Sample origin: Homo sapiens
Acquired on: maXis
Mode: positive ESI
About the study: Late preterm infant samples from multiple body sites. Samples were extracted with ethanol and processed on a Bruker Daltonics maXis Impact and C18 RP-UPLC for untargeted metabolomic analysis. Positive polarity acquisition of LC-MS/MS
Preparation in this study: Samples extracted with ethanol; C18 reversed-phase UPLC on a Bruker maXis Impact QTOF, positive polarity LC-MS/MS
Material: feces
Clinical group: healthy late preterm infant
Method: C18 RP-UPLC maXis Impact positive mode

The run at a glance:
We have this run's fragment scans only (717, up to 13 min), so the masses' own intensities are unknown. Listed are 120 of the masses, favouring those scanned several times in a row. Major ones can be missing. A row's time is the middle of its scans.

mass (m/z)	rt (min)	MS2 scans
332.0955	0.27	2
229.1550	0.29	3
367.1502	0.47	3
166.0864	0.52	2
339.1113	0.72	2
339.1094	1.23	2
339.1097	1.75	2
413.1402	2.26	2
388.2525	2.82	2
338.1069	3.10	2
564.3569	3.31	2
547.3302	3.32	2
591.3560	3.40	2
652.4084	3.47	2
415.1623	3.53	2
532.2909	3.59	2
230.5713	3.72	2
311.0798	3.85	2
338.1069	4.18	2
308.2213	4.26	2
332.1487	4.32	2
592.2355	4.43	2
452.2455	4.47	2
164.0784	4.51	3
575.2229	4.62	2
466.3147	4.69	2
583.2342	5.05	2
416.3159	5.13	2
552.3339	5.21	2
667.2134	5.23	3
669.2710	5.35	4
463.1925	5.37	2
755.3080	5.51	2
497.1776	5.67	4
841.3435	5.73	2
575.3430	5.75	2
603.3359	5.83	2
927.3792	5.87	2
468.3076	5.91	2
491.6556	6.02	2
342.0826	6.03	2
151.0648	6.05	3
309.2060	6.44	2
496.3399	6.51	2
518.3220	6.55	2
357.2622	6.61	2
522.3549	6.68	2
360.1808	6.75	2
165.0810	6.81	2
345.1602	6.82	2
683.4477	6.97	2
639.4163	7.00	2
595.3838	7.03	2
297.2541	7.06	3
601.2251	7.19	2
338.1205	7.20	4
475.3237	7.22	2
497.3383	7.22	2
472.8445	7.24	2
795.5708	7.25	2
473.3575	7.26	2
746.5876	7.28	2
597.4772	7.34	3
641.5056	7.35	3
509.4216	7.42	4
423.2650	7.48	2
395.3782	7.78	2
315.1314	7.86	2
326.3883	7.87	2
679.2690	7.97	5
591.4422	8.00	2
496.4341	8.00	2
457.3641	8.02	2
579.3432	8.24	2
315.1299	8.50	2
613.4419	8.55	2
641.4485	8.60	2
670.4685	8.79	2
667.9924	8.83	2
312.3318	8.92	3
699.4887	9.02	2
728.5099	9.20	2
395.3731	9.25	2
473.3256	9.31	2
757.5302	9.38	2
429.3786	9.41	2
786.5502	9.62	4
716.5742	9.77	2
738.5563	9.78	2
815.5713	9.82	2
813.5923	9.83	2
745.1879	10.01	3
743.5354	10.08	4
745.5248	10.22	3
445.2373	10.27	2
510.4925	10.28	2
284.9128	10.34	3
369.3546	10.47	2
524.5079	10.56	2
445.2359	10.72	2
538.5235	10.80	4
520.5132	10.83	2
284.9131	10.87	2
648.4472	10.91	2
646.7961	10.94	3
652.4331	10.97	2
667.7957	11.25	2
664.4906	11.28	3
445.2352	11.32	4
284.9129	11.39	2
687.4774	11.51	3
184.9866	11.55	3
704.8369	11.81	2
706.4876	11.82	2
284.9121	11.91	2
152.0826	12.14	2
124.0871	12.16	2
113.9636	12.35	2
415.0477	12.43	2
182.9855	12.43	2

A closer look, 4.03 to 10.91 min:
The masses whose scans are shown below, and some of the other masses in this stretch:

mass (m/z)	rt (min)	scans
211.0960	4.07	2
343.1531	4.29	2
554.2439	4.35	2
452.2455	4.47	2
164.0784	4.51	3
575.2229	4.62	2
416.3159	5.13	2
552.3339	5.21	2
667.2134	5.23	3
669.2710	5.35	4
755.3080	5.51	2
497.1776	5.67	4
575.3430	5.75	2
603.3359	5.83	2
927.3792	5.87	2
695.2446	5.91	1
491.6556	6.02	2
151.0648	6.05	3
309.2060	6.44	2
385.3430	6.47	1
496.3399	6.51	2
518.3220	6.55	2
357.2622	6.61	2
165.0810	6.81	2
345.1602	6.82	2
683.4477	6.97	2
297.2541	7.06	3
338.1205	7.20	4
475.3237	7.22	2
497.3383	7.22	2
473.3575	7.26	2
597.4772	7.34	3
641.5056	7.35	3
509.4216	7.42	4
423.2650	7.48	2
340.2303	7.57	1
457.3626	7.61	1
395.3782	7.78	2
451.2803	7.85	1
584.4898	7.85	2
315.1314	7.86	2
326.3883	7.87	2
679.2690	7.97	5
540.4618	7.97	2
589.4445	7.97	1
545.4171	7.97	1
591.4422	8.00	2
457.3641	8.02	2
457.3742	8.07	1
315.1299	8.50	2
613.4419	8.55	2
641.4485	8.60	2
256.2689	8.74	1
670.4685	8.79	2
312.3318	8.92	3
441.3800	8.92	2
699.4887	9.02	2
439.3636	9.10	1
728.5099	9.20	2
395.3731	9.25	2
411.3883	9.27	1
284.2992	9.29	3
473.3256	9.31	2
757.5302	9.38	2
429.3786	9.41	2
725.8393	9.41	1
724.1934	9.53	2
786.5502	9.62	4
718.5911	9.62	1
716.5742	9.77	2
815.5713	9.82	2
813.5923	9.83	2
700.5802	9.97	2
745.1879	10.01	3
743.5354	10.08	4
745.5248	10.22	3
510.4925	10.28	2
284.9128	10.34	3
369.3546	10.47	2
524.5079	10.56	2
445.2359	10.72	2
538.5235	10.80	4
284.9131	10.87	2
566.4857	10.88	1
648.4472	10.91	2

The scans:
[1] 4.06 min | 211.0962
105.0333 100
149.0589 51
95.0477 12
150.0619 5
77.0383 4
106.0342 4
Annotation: [M+H]+ of C11H14O4, probably 2-(2-Hydroxyethoxy)ethyl benzoate, O=C(OCCOCCO)c1ccccc1. Confidence 0.75. Class: Benzene and substituted derivatives.
Candidates for C11H14O4 [M+H]+, with the chance of each:
2-(2-Hydroxyethoxy)ethyl benzoate, O=C(OCCOCCO)c1ccccc1 75%
not listed 25%
Annotated peaks:
149.0589 = C9H9O2+ (*CCOC(=O)c1ccccc1)
105.0333 = C7H5O+ benzoyl
95.0477 = C6H7O+
77.0383 = C6H5+ phenyl

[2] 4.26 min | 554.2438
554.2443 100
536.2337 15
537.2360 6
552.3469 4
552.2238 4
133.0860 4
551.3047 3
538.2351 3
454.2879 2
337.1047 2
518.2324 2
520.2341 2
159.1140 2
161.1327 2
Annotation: Neutral losses: H2O to 536.2337. Small ions: 161.1327 C12H17+.

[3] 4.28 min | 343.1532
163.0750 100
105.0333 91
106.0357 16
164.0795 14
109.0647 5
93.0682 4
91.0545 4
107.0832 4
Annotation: Tentatively Di(propylene glycol) dibenzoate, CC(COCC(C)OC(=O)c1ccccc1)OC(=O)c1ccccc1 (C20H22O5, [M+H]+). Confidence 0.60. Class: Benzene and substituted derivatives.
Candidates for C20H22O5 [M+H]+, with the chance of each:
Di(propylene glycol) dibenzoate, CC(COCC(C)OC(=O)c1ccccc1)OC(=O)c1ccccc1 60%
2-(2-benzoyloxypropoxy)propyl benzoate, CC(COC(=O)c1ccccc1)OCC(C)OC(=O)c1ccccc1 11%
3-(3-benzoyloxypropoxy)propyl benzoate, O=C(OCCCOCCCOC(=O)c1ccccc1)c1ccccc1 10%
2-(1-benzoyloxypropan-2-yloxy)propyl benzoate, CC(COC(=O)c1ccccc1)OC(C)COC(=O)c1ccccc1 9%
not listed 10%
Annotated peaks:
163.0750 = C10H11O2+
109.0647 = C7H9O+
105.0333 = C7H5O+
93.0682 = C7H9+
91.0545 = C7H7+

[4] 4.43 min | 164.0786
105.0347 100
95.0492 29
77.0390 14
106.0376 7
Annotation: The ion is C10H11O2+. What was isolated is the M+1 isotope of that ion. Confidence 0.97.

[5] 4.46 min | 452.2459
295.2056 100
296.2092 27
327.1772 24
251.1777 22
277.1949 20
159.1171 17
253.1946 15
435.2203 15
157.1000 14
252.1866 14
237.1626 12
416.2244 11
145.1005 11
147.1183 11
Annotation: Likely formula C24H37NO5S ([M+H]+, ion C24H38NO5S+). Confidence 0.75.
Annotated peaks:
435.2203 = C24H35O5S+ (NH3 lost)
416.2244 = C24H34NO3S+ (2 H2O lost)
327.1772 = C21H27OS+
277.1949 = C21H25+
253.1946 = C19H25+
251.1777 = C19H23+
237.1626 = C18H21+
159.1171 = C12H15+
157.1000 = C12H13+
145.1005 = C11H13+

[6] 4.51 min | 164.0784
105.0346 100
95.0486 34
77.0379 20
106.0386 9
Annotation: The ion is C10H11O2+. What was isolated is the M+1 isotope of that ion. Confidence 0.97.

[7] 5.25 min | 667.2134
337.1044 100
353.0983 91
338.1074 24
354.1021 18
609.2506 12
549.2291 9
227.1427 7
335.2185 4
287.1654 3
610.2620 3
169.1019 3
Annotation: Candidate ion formulas, none certain: C38H35O11+ 0.14; C36H36NaO11+ 0.09.

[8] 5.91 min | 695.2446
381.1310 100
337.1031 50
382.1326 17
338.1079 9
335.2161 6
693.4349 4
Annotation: Candidate ion formulas, none certain: C33H44O14P+ 0.09.

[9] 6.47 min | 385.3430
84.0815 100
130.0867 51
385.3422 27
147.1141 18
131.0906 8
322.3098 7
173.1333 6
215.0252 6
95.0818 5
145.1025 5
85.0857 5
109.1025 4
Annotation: Likely formula C22H44N2O3 ([M+H]+, ion C22H45N2O3+). Confidence 0.96. Class: Carboxylic acids and derivatives.
Candidates for C22H44N2O3 [M+H]+, with the chance of each:
2-amino-6-(hexadecanoylamino)hexanoic acid, CCCCCCCCCCCCCCCC(=O)NCCCCC(N)C(=O)O 18%
Lys-C16:0, CCCCCCCCCCCCCCCC(=O)NC(CCCCN)C(=O)O 12%
not listed 70%
Annotated peaks:
385.3422 = C22H45N2O3+ (precursor)
322.3098 = C21H40NO+ (CH5NO2 lost)
173.1333 = C13H17+
147.1141 = C6H15N2O2+
145.1025 = C11H13+
130.0867 = C6H12NO2+
109.1025 = C8H13+
84.0815 = C5H10N+

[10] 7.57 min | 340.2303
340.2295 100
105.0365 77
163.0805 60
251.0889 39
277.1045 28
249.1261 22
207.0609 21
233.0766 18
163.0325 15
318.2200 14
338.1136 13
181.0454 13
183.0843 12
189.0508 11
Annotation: Ion formula probably C19H34NO2S+. This spectrum alone may not be enough to confirm it. Some main peaks are unassigned, so the spectrum may be mixed.

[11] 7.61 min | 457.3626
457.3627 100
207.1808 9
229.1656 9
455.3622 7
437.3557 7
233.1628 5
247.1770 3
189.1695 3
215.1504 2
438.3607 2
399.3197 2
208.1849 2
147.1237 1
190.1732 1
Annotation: Neutral losses: HF to 437.3557. Small ions: 147.1237 C5H15N4O+.

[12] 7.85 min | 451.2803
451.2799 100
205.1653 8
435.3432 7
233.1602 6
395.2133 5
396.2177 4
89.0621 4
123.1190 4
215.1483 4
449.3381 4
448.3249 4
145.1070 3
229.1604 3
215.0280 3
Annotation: The ion is C27H40NaO4+. Another ion of the same compound would help confirm this.

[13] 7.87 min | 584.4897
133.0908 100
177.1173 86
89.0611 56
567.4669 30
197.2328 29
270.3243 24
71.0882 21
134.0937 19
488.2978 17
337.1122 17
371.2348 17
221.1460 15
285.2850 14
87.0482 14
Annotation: Neutral losses: NH3 to 567.4669. Small ions: 89.0611 C4H9O2+. Often a marker: 89.0611 (polyethylene glycol unit); isomers are possible.

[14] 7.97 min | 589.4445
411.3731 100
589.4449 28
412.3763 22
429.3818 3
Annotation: Candidate ion formulas, none certain: C31H61N2O8+ 0.09.

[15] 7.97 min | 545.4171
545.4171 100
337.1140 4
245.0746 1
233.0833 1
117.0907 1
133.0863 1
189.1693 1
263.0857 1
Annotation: Ion formula probably C32H58NaO5+. Another ion of the same compound would help confirm this.

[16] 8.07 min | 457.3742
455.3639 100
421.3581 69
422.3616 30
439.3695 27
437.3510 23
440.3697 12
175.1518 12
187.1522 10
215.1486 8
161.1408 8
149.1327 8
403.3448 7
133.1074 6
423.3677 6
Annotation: Small ions: 161.1408 C6H17N4O+, 149.1327 C11H17+. Candidate ion formulas, none certain: C29H49N2O2+ 0.08.

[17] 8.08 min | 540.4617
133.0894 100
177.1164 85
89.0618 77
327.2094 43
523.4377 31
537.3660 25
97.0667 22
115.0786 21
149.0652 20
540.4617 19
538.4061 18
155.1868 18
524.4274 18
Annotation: Ion formula probably C32H62NO5+. A better scan would help confirm this.

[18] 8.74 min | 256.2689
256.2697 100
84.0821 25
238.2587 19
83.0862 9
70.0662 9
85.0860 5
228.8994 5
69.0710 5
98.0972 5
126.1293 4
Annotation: Neutral losses: H2O to 238.2587.

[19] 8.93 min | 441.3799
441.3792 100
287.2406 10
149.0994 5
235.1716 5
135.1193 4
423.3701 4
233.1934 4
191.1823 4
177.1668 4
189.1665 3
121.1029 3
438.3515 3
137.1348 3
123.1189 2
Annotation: Neutral losses: H2O to 423.3701.

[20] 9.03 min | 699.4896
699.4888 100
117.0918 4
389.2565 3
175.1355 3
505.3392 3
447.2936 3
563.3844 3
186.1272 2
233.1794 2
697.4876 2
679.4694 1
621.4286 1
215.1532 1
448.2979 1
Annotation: Ion formula probably C39H72O8P+. Another ion of the same compound would help confirm this.

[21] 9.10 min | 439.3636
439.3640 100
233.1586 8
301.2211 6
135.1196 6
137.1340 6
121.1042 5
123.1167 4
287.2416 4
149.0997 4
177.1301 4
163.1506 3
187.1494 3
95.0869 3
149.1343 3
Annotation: Small ions: 137.1340 C10H17+, 95.0869 C7H11+.

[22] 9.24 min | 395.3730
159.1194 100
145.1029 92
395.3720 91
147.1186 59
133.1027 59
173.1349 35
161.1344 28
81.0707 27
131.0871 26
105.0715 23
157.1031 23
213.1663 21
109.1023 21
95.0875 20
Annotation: Small ions: 109.1023 C8H13+, 81.0707 C6H9+.

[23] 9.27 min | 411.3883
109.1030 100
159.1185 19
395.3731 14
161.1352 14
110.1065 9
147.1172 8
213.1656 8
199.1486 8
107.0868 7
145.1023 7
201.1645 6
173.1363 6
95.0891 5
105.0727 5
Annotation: Small ions: 147.1172 C11H15+, 107.0868 C8H11+.

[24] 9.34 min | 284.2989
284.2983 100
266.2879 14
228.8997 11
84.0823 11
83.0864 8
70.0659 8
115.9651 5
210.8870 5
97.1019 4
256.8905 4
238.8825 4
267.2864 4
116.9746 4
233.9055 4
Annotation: Reads as inorganic or metal-containing ion. A better scan would help confirm this. Confidence 0.77.

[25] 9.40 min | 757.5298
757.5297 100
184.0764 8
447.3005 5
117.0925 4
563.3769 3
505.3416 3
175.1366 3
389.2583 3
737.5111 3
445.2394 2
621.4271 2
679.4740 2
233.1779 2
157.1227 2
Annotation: Ion formula probably C42H75N2NaO6P+. Another ion of the same compound would help confirm this. Confidence 0.80.
Annotated peaks:
757.5297 = C42H75N2NaO6P+ (precursor)
679.4740 = C36H69N2NaO6P+ (C6H6 lost)
445.2394 = C19H39N2NaO6P+
184.0764 = C12H10NO+
157.1227 = C9H17O2+
117.0925 = C6H13O2+

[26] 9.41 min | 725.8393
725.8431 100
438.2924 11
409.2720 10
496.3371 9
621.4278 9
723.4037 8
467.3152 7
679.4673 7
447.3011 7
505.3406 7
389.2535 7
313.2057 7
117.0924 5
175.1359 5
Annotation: Small ions: 117.0924 C6H13O2+.

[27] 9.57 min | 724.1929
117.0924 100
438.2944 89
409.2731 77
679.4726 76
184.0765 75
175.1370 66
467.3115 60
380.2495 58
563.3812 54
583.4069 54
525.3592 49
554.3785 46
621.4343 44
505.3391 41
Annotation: Small ions: 117.0924 C6H13O2+.

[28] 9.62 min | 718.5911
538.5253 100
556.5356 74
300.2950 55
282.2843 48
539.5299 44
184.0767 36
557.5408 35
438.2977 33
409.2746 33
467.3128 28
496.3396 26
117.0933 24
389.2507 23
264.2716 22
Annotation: Neutral losses: C6H10O5 to 556.5356, C6H12O6 to 538.5253.

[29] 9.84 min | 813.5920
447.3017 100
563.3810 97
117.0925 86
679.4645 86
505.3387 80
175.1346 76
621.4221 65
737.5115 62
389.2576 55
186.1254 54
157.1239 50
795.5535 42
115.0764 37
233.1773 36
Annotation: Small ions: 157.1239 C9H17O2+, 117.0925 C6H13O2+.

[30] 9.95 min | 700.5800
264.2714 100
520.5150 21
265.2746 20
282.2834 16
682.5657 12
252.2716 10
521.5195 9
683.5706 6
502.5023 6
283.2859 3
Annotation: Tentatively the lipid HexCer 34:1;O2 (C40H77NO8, [M+H]+). Some main peaks are unassigned, so the spectrum may be mixed.

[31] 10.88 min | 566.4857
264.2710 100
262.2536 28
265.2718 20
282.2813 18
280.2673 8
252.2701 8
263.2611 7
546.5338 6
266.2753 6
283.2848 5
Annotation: Tentatively the lipid Cer 38:6;O2 (C38H65NO3, [M+H-H2O]+). Confidence 0.67.
Annotated peaks:
282.2813 = C18H36NO+
264.2710 = C18H34N+
262.2536 = C18H32N+
252.2701 = C17H34N+

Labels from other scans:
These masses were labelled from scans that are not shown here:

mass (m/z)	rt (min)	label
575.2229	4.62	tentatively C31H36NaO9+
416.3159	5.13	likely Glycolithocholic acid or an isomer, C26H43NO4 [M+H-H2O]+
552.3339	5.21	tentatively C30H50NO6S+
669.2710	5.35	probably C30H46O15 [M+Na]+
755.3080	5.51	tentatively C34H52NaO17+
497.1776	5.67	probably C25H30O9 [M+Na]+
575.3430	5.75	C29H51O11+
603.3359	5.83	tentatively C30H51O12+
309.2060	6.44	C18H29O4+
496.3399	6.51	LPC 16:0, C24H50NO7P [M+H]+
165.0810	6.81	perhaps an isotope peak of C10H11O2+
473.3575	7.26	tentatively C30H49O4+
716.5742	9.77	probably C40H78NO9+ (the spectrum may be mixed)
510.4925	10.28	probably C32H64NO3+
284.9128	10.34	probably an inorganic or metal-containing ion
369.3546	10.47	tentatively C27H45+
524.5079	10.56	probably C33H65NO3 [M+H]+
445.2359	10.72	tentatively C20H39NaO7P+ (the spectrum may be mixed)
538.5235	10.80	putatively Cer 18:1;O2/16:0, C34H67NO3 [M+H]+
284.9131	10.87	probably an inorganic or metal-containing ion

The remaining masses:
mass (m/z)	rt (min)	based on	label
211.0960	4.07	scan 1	likely 2-(2-Hydroxyethoxy)ethyl benzoate, C11H14O4 [M+H]+, usually a lab contaminant
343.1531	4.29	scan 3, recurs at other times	tentatively Di(propylene glycol) dibenzoate, C20H22O5 [M+H]+, usually a lab contaminant (perhaps background, or a peak's tail)
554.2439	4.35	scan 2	unassigned
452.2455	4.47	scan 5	probably C24H37NO5S [M+H]+
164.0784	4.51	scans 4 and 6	perhaps an isotope peak of C10H11O2+
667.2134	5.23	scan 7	unassigned
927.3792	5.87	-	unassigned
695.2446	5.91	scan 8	unassigned
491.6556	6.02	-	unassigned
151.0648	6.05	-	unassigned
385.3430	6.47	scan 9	probably C22H44N2O3 [M+H]+
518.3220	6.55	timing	probably [M+Na]+ of the molecule that gives 496.3399 (LPC 16:0)
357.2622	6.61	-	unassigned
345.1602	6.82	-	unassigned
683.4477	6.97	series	likely a PEG-type polymer or detergent, in a series 44.026 Da apart in neutral mass
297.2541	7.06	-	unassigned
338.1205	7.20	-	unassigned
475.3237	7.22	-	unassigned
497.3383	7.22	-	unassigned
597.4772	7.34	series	likely a PEG-type polymer or detergent, in a series 44.026 Da apart in neutral mass
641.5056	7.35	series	likely a PEG-type polymer or detergent, in a series 44.026 Da apart in neutral mass
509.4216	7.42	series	likely a PEG-type polymer or detergent, in a series 44.026 Da apart in neutral mass
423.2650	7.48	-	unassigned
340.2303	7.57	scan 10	tentatively C19H34NO2S+ (the spectrum may be mixed)
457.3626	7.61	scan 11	unassigned
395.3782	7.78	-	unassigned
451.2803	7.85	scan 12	probably C27H40NaO4+
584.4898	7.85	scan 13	unassigned
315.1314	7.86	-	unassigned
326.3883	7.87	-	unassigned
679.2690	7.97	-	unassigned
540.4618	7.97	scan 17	tentatively C32H62NO5+
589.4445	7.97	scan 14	unassigned
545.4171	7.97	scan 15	tentatively C32H58NaO5+
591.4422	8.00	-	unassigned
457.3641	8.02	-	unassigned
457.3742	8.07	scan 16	unassigned
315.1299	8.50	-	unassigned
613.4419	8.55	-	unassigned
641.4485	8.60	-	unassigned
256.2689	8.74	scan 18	unassigned
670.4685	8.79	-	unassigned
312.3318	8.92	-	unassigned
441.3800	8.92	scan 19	unassigned
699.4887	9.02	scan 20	tentatively C39H72O8P+
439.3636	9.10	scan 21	unassigned
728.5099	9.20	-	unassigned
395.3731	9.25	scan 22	unassigned
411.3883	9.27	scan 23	unassigned
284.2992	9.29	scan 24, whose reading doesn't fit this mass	unassigned
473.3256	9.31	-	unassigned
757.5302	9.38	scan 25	tentatively C42H75N2NaO6P+
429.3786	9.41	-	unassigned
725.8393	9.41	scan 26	unassigned
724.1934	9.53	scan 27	unassigned
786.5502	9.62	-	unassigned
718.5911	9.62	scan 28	unassigned
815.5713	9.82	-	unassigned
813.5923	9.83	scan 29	unassigned
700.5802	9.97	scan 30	tentatively HexCer 34:1;O2, C40H77NO8 [M+H]+ (the spectrum may be mixed)
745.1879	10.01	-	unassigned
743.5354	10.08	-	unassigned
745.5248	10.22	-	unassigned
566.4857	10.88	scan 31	tentatively Cer 38:6;O2, C38H65NO3 [M+H-H2O]+
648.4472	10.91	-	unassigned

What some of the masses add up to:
- At 6.51 min, 2 masses probably come from one molecule, LPC 16:0 (C24H50NO7P): 496.3399 [M+H]+ and 518.3220 [M+Na]+.